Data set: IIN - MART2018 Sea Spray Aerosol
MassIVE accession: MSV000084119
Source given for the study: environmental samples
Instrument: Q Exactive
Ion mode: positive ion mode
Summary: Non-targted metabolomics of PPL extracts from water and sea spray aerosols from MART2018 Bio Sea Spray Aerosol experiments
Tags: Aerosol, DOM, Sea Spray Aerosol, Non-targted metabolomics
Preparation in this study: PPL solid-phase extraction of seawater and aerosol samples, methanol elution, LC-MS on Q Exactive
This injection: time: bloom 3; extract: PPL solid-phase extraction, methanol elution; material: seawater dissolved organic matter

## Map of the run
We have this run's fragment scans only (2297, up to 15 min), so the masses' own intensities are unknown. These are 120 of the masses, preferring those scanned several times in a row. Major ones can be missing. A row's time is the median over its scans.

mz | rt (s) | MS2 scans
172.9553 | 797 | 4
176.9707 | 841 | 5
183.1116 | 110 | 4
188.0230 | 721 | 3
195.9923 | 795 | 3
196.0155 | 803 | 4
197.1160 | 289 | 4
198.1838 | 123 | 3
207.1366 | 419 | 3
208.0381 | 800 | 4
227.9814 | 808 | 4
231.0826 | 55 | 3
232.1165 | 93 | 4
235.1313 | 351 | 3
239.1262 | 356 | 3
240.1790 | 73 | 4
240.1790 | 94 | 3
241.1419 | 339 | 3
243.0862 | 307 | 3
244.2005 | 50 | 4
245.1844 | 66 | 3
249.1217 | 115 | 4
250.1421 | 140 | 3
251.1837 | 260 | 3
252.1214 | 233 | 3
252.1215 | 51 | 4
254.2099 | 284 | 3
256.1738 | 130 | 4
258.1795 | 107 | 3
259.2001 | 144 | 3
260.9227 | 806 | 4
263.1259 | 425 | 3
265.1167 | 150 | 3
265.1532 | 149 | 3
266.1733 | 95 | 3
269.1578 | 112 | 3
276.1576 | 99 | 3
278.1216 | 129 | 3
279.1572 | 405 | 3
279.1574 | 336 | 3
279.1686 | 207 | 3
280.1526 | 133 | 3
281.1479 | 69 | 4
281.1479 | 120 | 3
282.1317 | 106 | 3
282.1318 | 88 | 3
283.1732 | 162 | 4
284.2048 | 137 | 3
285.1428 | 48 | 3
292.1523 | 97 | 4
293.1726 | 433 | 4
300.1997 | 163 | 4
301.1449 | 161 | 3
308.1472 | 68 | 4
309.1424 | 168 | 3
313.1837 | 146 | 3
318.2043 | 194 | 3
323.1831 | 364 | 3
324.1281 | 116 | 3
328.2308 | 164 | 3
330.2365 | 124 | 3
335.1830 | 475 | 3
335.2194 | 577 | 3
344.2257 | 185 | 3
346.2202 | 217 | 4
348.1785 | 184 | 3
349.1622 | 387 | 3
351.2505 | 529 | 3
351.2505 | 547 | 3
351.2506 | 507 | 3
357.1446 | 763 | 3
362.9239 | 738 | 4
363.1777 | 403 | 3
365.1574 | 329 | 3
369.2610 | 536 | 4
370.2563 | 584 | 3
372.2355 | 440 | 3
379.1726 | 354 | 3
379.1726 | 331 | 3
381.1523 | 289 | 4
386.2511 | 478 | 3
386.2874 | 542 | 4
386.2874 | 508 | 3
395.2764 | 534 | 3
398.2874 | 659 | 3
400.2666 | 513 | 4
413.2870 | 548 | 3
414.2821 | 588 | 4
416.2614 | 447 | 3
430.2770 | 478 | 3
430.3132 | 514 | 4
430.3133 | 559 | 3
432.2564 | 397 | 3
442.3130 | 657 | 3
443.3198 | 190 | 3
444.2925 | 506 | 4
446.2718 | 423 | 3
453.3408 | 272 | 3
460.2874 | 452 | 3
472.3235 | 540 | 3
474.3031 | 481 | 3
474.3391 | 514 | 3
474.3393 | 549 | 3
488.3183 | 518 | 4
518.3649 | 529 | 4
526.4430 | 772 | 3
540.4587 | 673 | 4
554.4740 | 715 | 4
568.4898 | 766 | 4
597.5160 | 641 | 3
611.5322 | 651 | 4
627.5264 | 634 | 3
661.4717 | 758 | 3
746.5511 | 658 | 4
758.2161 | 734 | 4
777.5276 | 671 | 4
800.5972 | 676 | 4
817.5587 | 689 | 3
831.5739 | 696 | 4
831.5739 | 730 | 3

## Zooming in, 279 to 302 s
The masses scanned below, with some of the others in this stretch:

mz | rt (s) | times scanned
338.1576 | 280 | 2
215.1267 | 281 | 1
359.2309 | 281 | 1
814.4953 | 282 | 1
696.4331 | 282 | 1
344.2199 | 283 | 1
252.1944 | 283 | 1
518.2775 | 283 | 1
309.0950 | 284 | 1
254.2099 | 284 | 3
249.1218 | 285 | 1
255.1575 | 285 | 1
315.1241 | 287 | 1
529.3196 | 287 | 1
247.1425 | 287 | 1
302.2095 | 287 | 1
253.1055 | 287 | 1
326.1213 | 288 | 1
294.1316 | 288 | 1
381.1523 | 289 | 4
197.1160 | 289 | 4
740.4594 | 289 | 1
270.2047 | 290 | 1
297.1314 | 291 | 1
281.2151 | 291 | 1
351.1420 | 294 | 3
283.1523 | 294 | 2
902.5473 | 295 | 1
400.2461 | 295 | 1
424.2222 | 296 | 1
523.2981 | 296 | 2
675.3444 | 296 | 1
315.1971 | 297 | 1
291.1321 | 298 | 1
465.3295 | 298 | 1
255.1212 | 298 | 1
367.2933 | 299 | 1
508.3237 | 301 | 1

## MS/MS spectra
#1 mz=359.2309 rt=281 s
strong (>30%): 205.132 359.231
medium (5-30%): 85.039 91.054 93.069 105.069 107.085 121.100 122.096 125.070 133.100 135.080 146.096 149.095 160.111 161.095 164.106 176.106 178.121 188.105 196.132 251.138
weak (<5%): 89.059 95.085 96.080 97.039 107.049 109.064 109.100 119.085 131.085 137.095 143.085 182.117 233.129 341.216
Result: The ion is C21H31N2O3+.
Peak assignments:
- 85.039 C3H5N2O+
- 91.054 C7H7+
- 93.069 C7H9+
- 95.085 C7H11+
- 96.080 C6H10N+
- 97.039 C4H5N2O+
- 105.069 C8H9+
- 107.049 C7H7O+
- 107.085 C8H11+
- 109.064 C7H9O+
- 109.100 C8H13+
- 119.085 C9H11+
- 121.100 C9H13+
- 122.096 C8H12N+
- 125.070 C6H9N2O+
- 131.085 C10H11+
- 133.100 C10H13+
- 135.080 C9H11O+
- 137.095 C9H13O+
- 143.085 C11H11+
- 146.096 C10H12N+
- 149.095 C10H13O+
- 160.111 C11H14N+ loss of C10H17NO3
- 161.095 C11H13O+ loss of C10H18N2O2
- 164.106 C10H14NO+ loss of C11H17NO2
- 176.106 C11H14NO+ loss of C10H17NO2
- 178.121 C11H16NO+ loss of C10H15NO2
- 182.117 C10H16NO2+ loss of C11H15NO
- 188.105 C12H14NO+ loss of C9H17NO2
- 196.132 C11H18NO2+ loss of C10H13NO
- 205.132 C12H17N2O+ loss of C9H14O2
- 251.138 C13H19N2O3+ loss of C8H12
- 359.231 precursor

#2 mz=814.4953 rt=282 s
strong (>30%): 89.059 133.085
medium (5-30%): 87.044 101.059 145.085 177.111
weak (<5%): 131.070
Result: Likely formula C35H72O19 ([M+NH4]+, ion C35H76NO19+).
Possible structures for C35H72O19 [M+NH4]+ (probability):
- 8% OCCOCCOCCOCCOCCOCCOCCOCCOCCOCCOCCOCCOCCOCCOCCOCCOCC(O)CO (in silico)
- 5% OCCOCCOCCOCCOCC(COCCOCCOCCO)(COCCOCCOCCOCCO)COCCOCCOCCOCCO
- 87% something else
Peak assignments:
- 87.044 C4H7O2+
- 89.059 C4H9O2+
- 101.059 C5H9O2+
- 131.070 C6H11O3+
- 133.085 C6H13O3+
- 145.085 C7H13O3+
- 177.111 C8H17O4+

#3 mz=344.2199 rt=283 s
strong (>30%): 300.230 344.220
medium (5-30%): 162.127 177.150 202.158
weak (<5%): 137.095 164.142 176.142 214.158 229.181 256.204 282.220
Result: Likely formula C21H29NO3 ([M+H]+, ion C21H30NO3+). Likely class: Pyridines and derivatives.
Peak assignments:
- 137.095 C9H13O+
- 162.127 C11H16N+ loss of C10H14O3
- 164.142 C11H18N+ loss of C10H12O3
- 176.142 C12H18N+ loss of C9H12O3
- 177.150 C12H19N+•
- 202.158 C14H20N+ loss of C7H10O3
- 214.158 C15H20N+ loss of C6H10O3
- 256.204 C18H26N+ loss of C3H4O3
- 282.220 C20H28N+ loss of CH2O3
- 300.230 C20H30NO+ loss of CO2
- 344.220 precursor

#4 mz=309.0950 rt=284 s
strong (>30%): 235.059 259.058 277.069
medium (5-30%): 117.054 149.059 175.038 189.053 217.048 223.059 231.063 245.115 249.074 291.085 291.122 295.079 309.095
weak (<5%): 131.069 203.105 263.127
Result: The ion is C15H17O7+.
Peak assignments:
- 117.054 C5H9O3+ loss of C10H8O4
- 131.069 C6H11O3+ loss of C9H6O4
- 149.059 C9H9O2+ loss of C6H8O5
- 175.038 C10H7O3+ loss of C5H10O4
- 189.053 C11H9O3+ loss of C4H8O4
- 203.105 C13H15O2+ loss of C2H2O5
- 217.048 C12H9O4+ loss of C3H8O3
- 223.059 C11H11O5+ loss of C4H6O2
- 231.063 C13H11O4+ loss of C2H6O3
- 235.059 C12H11O5+ loss of C3H6O2
- 249.074 C13H13O5+ loss of C2H4O2
- 259.058 C14H11O5+
- 277.069 C14H13O6+ loss of CH4O
- 291.085 C15H15O6+ loss of H2O
- 295.079 C14H15O7+ loss of CH2
- 309.095 precursor

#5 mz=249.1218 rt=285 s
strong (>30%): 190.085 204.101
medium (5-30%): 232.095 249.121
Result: Likely formula C13H16N2O3 ([M+H]+, ion C13H17N2O3+).
Possible structures for C13H16N2O3 [M+H]+ (probability):
- 30% 2-(5-methoxy-1,3-dimethyl-2-oxoindol-3-yl)acetamide, COc1ccc2c(c1)C(C)(CC(N)=O)C(=O)N2C
- 70% something else
Peak assignments:
- 190.085 C11H12NO2+ loss of C2H5NO
- 204.101 C12H14NO2+ loss of CH3NO
- 232.095 C13H14NO3+ loss of NH3
- 249.121 precursor

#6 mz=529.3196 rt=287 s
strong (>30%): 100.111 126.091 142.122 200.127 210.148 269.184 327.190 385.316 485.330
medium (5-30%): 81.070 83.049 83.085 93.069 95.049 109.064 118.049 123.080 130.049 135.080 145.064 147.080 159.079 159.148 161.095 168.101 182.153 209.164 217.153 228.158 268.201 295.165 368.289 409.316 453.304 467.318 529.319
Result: Likely formula C25H44N4O8 ([M+H]+, ion C25H45N4O8+).
Peak assignments:
- 81.070 C6H9+
- 83.049 C5H7O+
- 83.085 C6H11+
- 93.069 C7H9+
- 95.049 C6H7O+
- 100.111 C6H14N+
- 109.064 C7H9O+
- 118.049 C4H8NO3+
- 123.080 C8H11O+
- 126.091 C7H12NO+
- 130.049 C5H8NO3+
- 135.080 C9H11O+
- 142.122 C8H16NO+
- 145.064 C10H9O+
- 147.080 C10H11O+
- 159.079 C11H11O+
- 159.148 C8H19N2O+
- 161.095 C11H13O+
- 168.101 C9H14NO2+
- 182.153 C11H20NO+
- 200.127 C10H18NO3+
- 209.164 C12H21N2O+
- 210.148 C12H20NO2+
- 217.153 C10H21N2O3+
- 228.158 C12H22NO3+
- 268.201 C14H26N3O2+
- 269.184 C14H25N2O3+
- 327.190 C16H27N2O5+
- 368.289 C20H38N3O3+ loss of C5H7NO5
- 453.304 C23H41N4O5+ loss of C2H4O3
- 485.330 C24H45N4O6+ loss of CO2
- 529.319 precursor

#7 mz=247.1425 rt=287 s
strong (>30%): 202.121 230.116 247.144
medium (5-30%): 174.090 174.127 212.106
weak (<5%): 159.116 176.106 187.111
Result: The ion is C14H19N2O2+.
Peak assignments:
- 159.116 C12H15+ loss of C2H4N2O2
- 174.090 C11H12NO+ loss of C3H7NO
- 174.127 C12H16N+ loss of C2H3NO2
- 176.106 C11H14NO+ loss of C3H5NO
- 187.111 C13H15O+ loss of CH4N2O
- 202.121 C13H16NO+ loss of CH3NO
- 212.106 C14H14NO+ loss of H2O + NH3
- 230.116 C14H16NO2+ loss of NH3
- 247.144 precursor

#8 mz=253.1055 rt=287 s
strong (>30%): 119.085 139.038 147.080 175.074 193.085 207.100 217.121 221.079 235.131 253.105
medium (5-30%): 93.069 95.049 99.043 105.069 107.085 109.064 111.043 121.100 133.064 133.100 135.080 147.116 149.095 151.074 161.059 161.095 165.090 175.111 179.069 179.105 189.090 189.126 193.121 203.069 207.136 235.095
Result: The ion is C13H17O5+.
Peak assignments:
- 93.069 C7H9+ loss of C6H8O5
- 95.049 C6H7O+ loss of C7H10O4
- 99.043 C5H7O2+ loss of C8H10O3
- 105.069 C8H9+ loss of C5H8O5
- 107.085 C8H11+ loss of C5H6O5
- 109.064 C7H9O+ loss of C6H8O4
- 111.043 C6H7O2+ loss of C7H10O3
- 119.085 C9H11+ loss of C4H6O5
- 121.100 C9H13+ loss of C4H4O5
- 133.064 C9H9O+ loss of C4H8O4
- 133.100 C10H13+ loss of C3H4O5
- 135.080 C9H11O+ loss of C4H6O4
- 139.038 C7H7O3+ loss of C6H10O2
- 147.080 C10H11O+ loss of C3H6O4
- 147.116 C11H15+ loss of C2H2O5
- 149.095 C10H13O+ loss of C3H4O4
- 151.074 C9H11O2+ loss of C4H6O3
- 161.059 C10H9O2+ loss of C3H8O3
- 161.095 C11H13O+ loss of C2H4O4
- 165.090 C10H13O2+ loss of C3H4O3
- 175.074 C11H11O2+ loss of C2H6O3
- 175.111 C12H15O+ loss of CH2O4
- 179.069 C10H11O3+ loss of C3H6O2
- 179.105 C11H15O2+ loss of C2H2O3
- 189.090 C12H13O2+ loss of CH2O2 + H2O
- 193.085 C11H13O3+ loss of C2H4O2
- 203.069 C12H11O3+
- 207.100 C12H15O3+ loss of CH2O2
- 221.079 C12H13O4+ loss of CH4O
- 235.095 C13H15O4+ loss of H2O
- 253.105 precursor

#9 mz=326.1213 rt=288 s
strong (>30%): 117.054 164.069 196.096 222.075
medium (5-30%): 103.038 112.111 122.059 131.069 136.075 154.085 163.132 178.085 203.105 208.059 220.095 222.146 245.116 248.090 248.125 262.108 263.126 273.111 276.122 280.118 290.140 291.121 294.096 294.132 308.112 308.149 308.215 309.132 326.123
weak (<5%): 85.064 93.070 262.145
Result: Likely formula C15H19NO7 ([M+H]+, ion C15H20NO7+).
Peak assignments:
- 85.064 C5H9O+
- 93.070 C7H9+
- 103.038 C4H7O3+
- 112.111 C7H14N+
- 117.054 C5H9O3+
- 122.059 C7H8NO+
- 131.069 C6H11O3+ loss of C9H9NO4
- 136.075 C8H10NO+ loss of C7H10O6
- 154.085 C8H12NO2+ loss of C7H8O5
- 164.069 C9H10NO2+ loss of C6H10O5
- 178.085 C10H12NO2+ loss of C5H8O5
- 196.096 C10H14NO3+ loss of C5H6O4
- 203.105 C13H15O2+ loss of C2H5NO5
- 208.059 C10H10NO4+ loss of C5H10O3
- 220.095 C12H14NO3+ loss of C3H6O4
- 222.075 C11H12NO4+ loss of C4H8O3
- 248.090 C13H14NO4+ loss of C2H6O3
- 294.096 C14H16NO6+ loss of CH4O
- 308.112 C15H18NO6+ loss of H2O
- 326.123 precursor

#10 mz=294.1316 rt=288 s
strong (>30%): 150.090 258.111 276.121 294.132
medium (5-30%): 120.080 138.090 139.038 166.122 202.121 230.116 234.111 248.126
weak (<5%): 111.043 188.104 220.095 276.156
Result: Likely formula C15H19NO5 ([M+H]+, ion C15H20NO5+).
Peak assignments:
- 111.043 C6H7O2+ loss of C9H13NO3
- 120.080 C8H10N+ loss of C7H10O5
- 138.090 C8H12NO+ loss of C7H8O4
- 139.038 C7H7O3+ loss of C8H13NO2
- 150.090 C9H12NO+ loss of C6H8O4
- 166.122 C10H16NO+ loss of C5H4O4
- 202.121 C13H16NO+ loss of C2H4O4
- 220.095 C12H14NO3+ loss of C3H6O2
- 230.116 C14H16NO2+ loss of CH2O2 + H2O
- 234.111 C13H16NO3+ loss of C2H4O2
- 248.126 C14H18NO3+ loss of CH2O2
- 258.111 C15H16NO3+ loss of 2 H2O
- 276.121 C15H18NO4+ loss of H2O
- 294.132 precursor

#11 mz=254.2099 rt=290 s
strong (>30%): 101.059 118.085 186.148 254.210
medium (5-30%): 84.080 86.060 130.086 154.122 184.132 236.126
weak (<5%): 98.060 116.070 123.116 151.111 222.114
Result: The ion is C15H28NO2+.
Peak assignments:
- 84.080 C5H10N+ loss of C10H18O2
- 86.060 C4H8NO+ loss of C11H20O
- 98.060 C5H8NO+ loss of C10H20O
- 101.059 C5H9O2+ loss of C10H19N
- 116.070 C5H10NO2+ loss of C10H18
- 118.085 C5H12NO2+ loss of C10H16
- 123.116 C9H15+ loss of C6H13NO2
- 130.086 C6H12NO2+ loss of C9H16
- 151.111 C10H15O+ loss of C5H13NO
- 154.122 C9H16NO+ loss of C6H12O
- 184.132 C10H18NO2+ loss of C5H10
- 186.148 C10H20NO2+ loss of C5H8
- 254.210 precursor

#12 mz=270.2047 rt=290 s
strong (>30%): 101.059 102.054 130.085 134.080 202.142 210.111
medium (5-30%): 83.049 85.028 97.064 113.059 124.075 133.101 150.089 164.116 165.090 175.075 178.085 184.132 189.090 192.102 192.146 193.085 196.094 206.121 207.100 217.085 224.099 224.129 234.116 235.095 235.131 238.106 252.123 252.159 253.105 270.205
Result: The ion is C15H28NO3+.
Peak assignments:
- 83.049 C5H7O+ loss of C10H21NO2
- 85.028 C4H5O2+ loss of C11H23NO
- 97.064 C6H9O+ loss of C9H19NO2
- 101.059 C5H9O2+ loss of C10H19NO
- 102.054 C4H8NO2+ loss of C11H20O
- 113.059 C6H9O2+ loss of C9H19NO
- 124.075 C7H10NO+ loss of C8H18O2
- 130.085 C6H12NO2+ loss of C9H16O
- 133.101 C10H13+
- 134.080 C5H12NO3+ loss of C10H16
- 184.132 C10H18NO2+ loss of C5H10O
- 202.142 C10H20NO3+ loss of C5H8
- 270.205 precursor

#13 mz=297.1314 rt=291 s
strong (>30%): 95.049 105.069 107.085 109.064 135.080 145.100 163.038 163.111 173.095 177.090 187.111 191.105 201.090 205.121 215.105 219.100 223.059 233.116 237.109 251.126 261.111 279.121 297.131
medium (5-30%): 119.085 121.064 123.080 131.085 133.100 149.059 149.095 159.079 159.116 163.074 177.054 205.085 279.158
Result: Likely formula C15H20O6 ([M+H]+, ion C15H21O6+).
Peak assignments:
- 95.049 C6H7O+
- 105.069 C8H9+ loss of C7H12O6
- 107.085 C8H11+ loss of C7H10O6
- 109.064 C7H9O+ loss of C8H12O5
- 119.085 C9H11+ loss of C6H10O6
- 121.064 C8H9O+ loss of C7H12O5
- 123.080 C8H11O+ loss of C7H10O5
- 131.085 C10H11+ loss of C5H10O6
- 133.100 C10H13+ loss of C5H8O6
- 135.080 C9H11O+ loss of C6H10O5
- 145.100 C11H13+ loss of C4H8O6
- 149.059 C9H9O2+ loss of C6H12O4
- 149.095 C10H13O+ loss of C5H8O5
- 159.079 C11H11O+ loss of C4H10O5
- 159.116 C12H15+ loss of C3H6O6
- 163.038 C9H7O3+ loss of C6H14O3
- 163.074 C10H11O2+ loss of C5H10O4
- 163.111 C11H15O+ loss of C4H6O5
- 173.095 C12H13O+ loss of C3H8O5
- 177.054 C10H9O3+ loss of C5H12O3
- 177.090 C11H13O2+ loss of C4H8O4
- 187.111 C13H15O+ loss of C2H6O5
- 191.105 C12H15O2+ loss of C3H6O4
- 201.090 C13H13O2+
- 205.085 C12H13O3+ loss of C3H8O3
- 205.121 C13H17O2+ loss of C2H4O4
- 215.105 C14H15O2+
- 219.100 C13H15O3+ loss of C2H6O3
- 223.059 C11H11O5+ loss of C4H10O
- 233.116 C14H17O3+ loss of CH2O2 + H2O
- 251.126 C14H19O4+ loss of CH2O2
- 261.111 C15H17O4+ loss of 2 H2O
- 279.121 C15H19O5+ loss of H2O
- 297.131 precursor

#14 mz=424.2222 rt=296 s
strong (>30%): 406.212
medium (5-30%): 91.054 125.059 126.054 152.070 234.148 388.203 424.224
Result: Likely formula C23H34ClNO4 ([M+H]+, ion C23H35ClNO4+).
Peak assignments:
- 91.054 C7H7+
- 125.059 C7H9O2+
- 126.054 C6H8NO2+
- 152.070 C8H10NO2+
- 234.148 C14H20NO2+ loss of C9H15ClO2
- 406.212 C23H33ClNO3+ loss of H2O
- 424.224 precursor

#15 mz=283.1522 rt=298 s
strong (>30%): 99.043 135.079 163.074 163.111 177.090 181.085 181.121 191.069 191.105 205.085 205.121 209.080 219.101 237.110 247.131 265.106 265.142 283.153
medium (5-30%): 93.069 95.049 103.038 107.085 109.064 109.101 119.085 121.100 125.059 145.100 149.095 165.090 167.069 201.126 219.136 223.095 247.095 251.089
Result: The ion is C15H23O5+.
Peak assignments:
- 93.069 C7H9+ loss of C8H14O5
- 95.049 C6H7O+ loss of C9H16O4
- 99.043 C5H7O2+ loss of C10H16O3
- 103.038 C4H7O3+ loss of C11H16O2
- 107.085 C8H11+ loss of C7H12O5
- 109.064 C7H9O+ loss of C8H14O4
- 109.101 C8H13+ loss of C7H10O5
- 119.085 C9H11+ loss of C6H12O5
- 121.100 C9H13+ loss of C6H10O5
- 125.059 C7H9O2+ loss of C8H14O3
- 135.079 C9H11O+ loss of C6H12O4
- 145.100 C11H13+ loss of C4H10O5
- 149.095 C10H13O+ loss of C5H10O4
- 163.074 C10H11O2+ loss of C5H12O3
- 163.111 C11H15O+ loss of C4H8O4
- 165.090 C10H13O2+ loss of C5H10O3
- 167.069 C9H11O3+ loss of C6H12O2
- 177.090 C11H13O2+ loss of C4H10O3
- 181.085 C10H13O3+ loss of C5H10O2
- 181.121 C11H17O2+ loss of C4H6O3
- 191.105 C12H15O2+ loss of C3H8O3
- 201.126 C14H17O+
- 205.085 C12H13O3+
- 205.121 C13H17O2+ loss of C2H6O3
- 209.080 C11H13O4+ loss of C4H10O
- 219.101 C13H15O3+
- 219.136 C14H19O2+ loss of CH2O2 + H2O
- 223.095 C12H15O4+ loss of C3H8O
- 237.110 C13H17O4+ loss of C2H6O
- 247.131 C15H19O3+ loss of 2 H2O
- 265.142 C15H21O4+ loss of H2O
- 283.153 precursor

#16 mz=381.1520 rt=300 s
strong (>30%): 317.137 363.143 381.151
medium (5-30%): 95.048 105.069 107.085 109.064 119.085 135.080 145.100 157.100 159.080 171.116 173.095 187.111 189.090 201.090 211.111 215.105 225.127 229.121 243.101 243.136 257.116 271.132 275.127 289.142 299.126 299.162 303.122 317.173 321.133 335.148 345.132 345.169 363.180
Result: Likely formula C19H24O8 ([M+H]+, ion C19H25O8+).
Peak assignments:
- 95.048 C6H7O+
- 105.069 C8H9+
- 107.085 C8H11+
- 109.064 C7H9O+
- 119.085 C9H11+
- 135.080 C9H11O+
- 145.100 C11H13+
- 157.100 C12H13+
- 159.080 C11H11O+
- 171.116 C13H15+
- 173.095 C12H13O+
- 187.111 C13H15O+ loss of C6H10O7
- 189.090 C12H13O2+ loss of C7H12O6
- 201.090 C13H13O2+ loss of C6H12O6
- 211.111 C15H15O+ loss of C4H10O7
- 215.105 C14H15O2+ loss of C5H10O6
- 225.127 C16H17O+ loss of C3H8O7
- 229.121 C15H17O2+ loss of C4H8O6
- 243.101 C15H15O3+ loss of C4H10O5
- 243.136 C16H19O2+ loss of C3H6O6
- 257.116 C16H17O3+ loss of C3H8O5
- 271.132 C17H19O3+ loss of C2H6O5
- 275.127 C16H19O4+ loss of C3H6O4
- 289.142 C17H21O4+ loss of C2H4O4
- 299.126 C18H19O4+
- 317.137 C18H21O5+ loss of CH2O2 + H2O
- 335.148 C18H23O6+ loss of CH2O2
- 345.132 C19H21O6+ loss of 2 H2O
- 381.151 precursor

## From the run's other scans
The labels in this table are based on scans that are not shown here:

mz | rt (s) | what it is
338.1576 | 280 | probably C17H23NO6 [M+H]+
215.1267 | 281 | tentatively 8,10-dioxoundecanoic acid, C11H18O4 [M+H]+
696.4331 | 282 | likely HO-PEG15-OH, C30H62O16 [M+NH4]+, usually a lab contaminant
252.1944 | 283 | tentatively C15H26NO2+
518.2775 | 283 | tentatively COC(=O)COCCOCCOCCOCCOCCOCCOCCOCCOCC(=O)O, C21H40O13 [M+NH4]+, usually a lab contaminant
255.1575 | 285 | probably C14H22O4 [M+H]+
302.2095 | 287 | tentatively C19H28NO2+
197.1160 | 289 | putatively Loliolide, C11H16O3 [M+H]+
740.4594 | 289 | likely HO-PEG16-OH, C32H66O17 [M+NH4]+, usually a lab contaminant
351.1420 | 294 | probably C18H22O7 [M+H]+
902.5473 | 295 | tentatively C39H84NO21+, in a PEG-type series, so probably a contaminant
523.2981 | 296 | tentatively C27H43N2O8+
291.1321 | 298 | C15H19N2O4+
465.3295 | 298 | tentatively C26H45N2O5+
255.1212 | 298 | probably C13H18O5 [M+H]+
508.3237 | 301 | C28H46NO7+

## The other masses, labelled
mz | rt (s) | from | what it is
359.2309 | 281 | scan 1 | C21H31N2O3+
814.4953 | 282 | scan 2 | probably C35H72O19 [M+NH4]+, in a PEG-type series, so probably a contaminant
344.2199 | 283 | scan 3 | probably C21H29NO3 [M+H]+
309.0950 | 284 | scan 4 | C15H17O7+
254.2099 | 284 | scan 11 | C15H28NO2+
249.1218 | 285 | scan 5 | probably C13H16N2O3 [M+H]+
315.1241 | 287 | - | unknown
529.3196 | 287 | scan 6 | probably C25H44N4O8 [M+H]+
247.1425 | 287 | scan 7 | C14H19N2O2+
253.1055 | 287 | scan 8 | C13H17O5+
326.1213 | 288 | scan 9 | probably C15H19NO7 [M+H]+
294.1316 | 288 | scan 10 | probably C15H19NO5 [M+H]+
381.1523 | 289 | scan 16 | probably C19H24O8 [M+H]+
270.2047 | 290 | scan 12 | C15H28NO3+
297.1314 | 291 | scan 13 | probably C15H20O6 [M+H]+
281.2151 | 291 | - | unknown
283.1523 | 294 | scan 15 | C15H23O5+
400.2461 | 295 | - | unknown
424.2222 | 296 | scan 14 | probably C23H34ClNO4 [M+H]+
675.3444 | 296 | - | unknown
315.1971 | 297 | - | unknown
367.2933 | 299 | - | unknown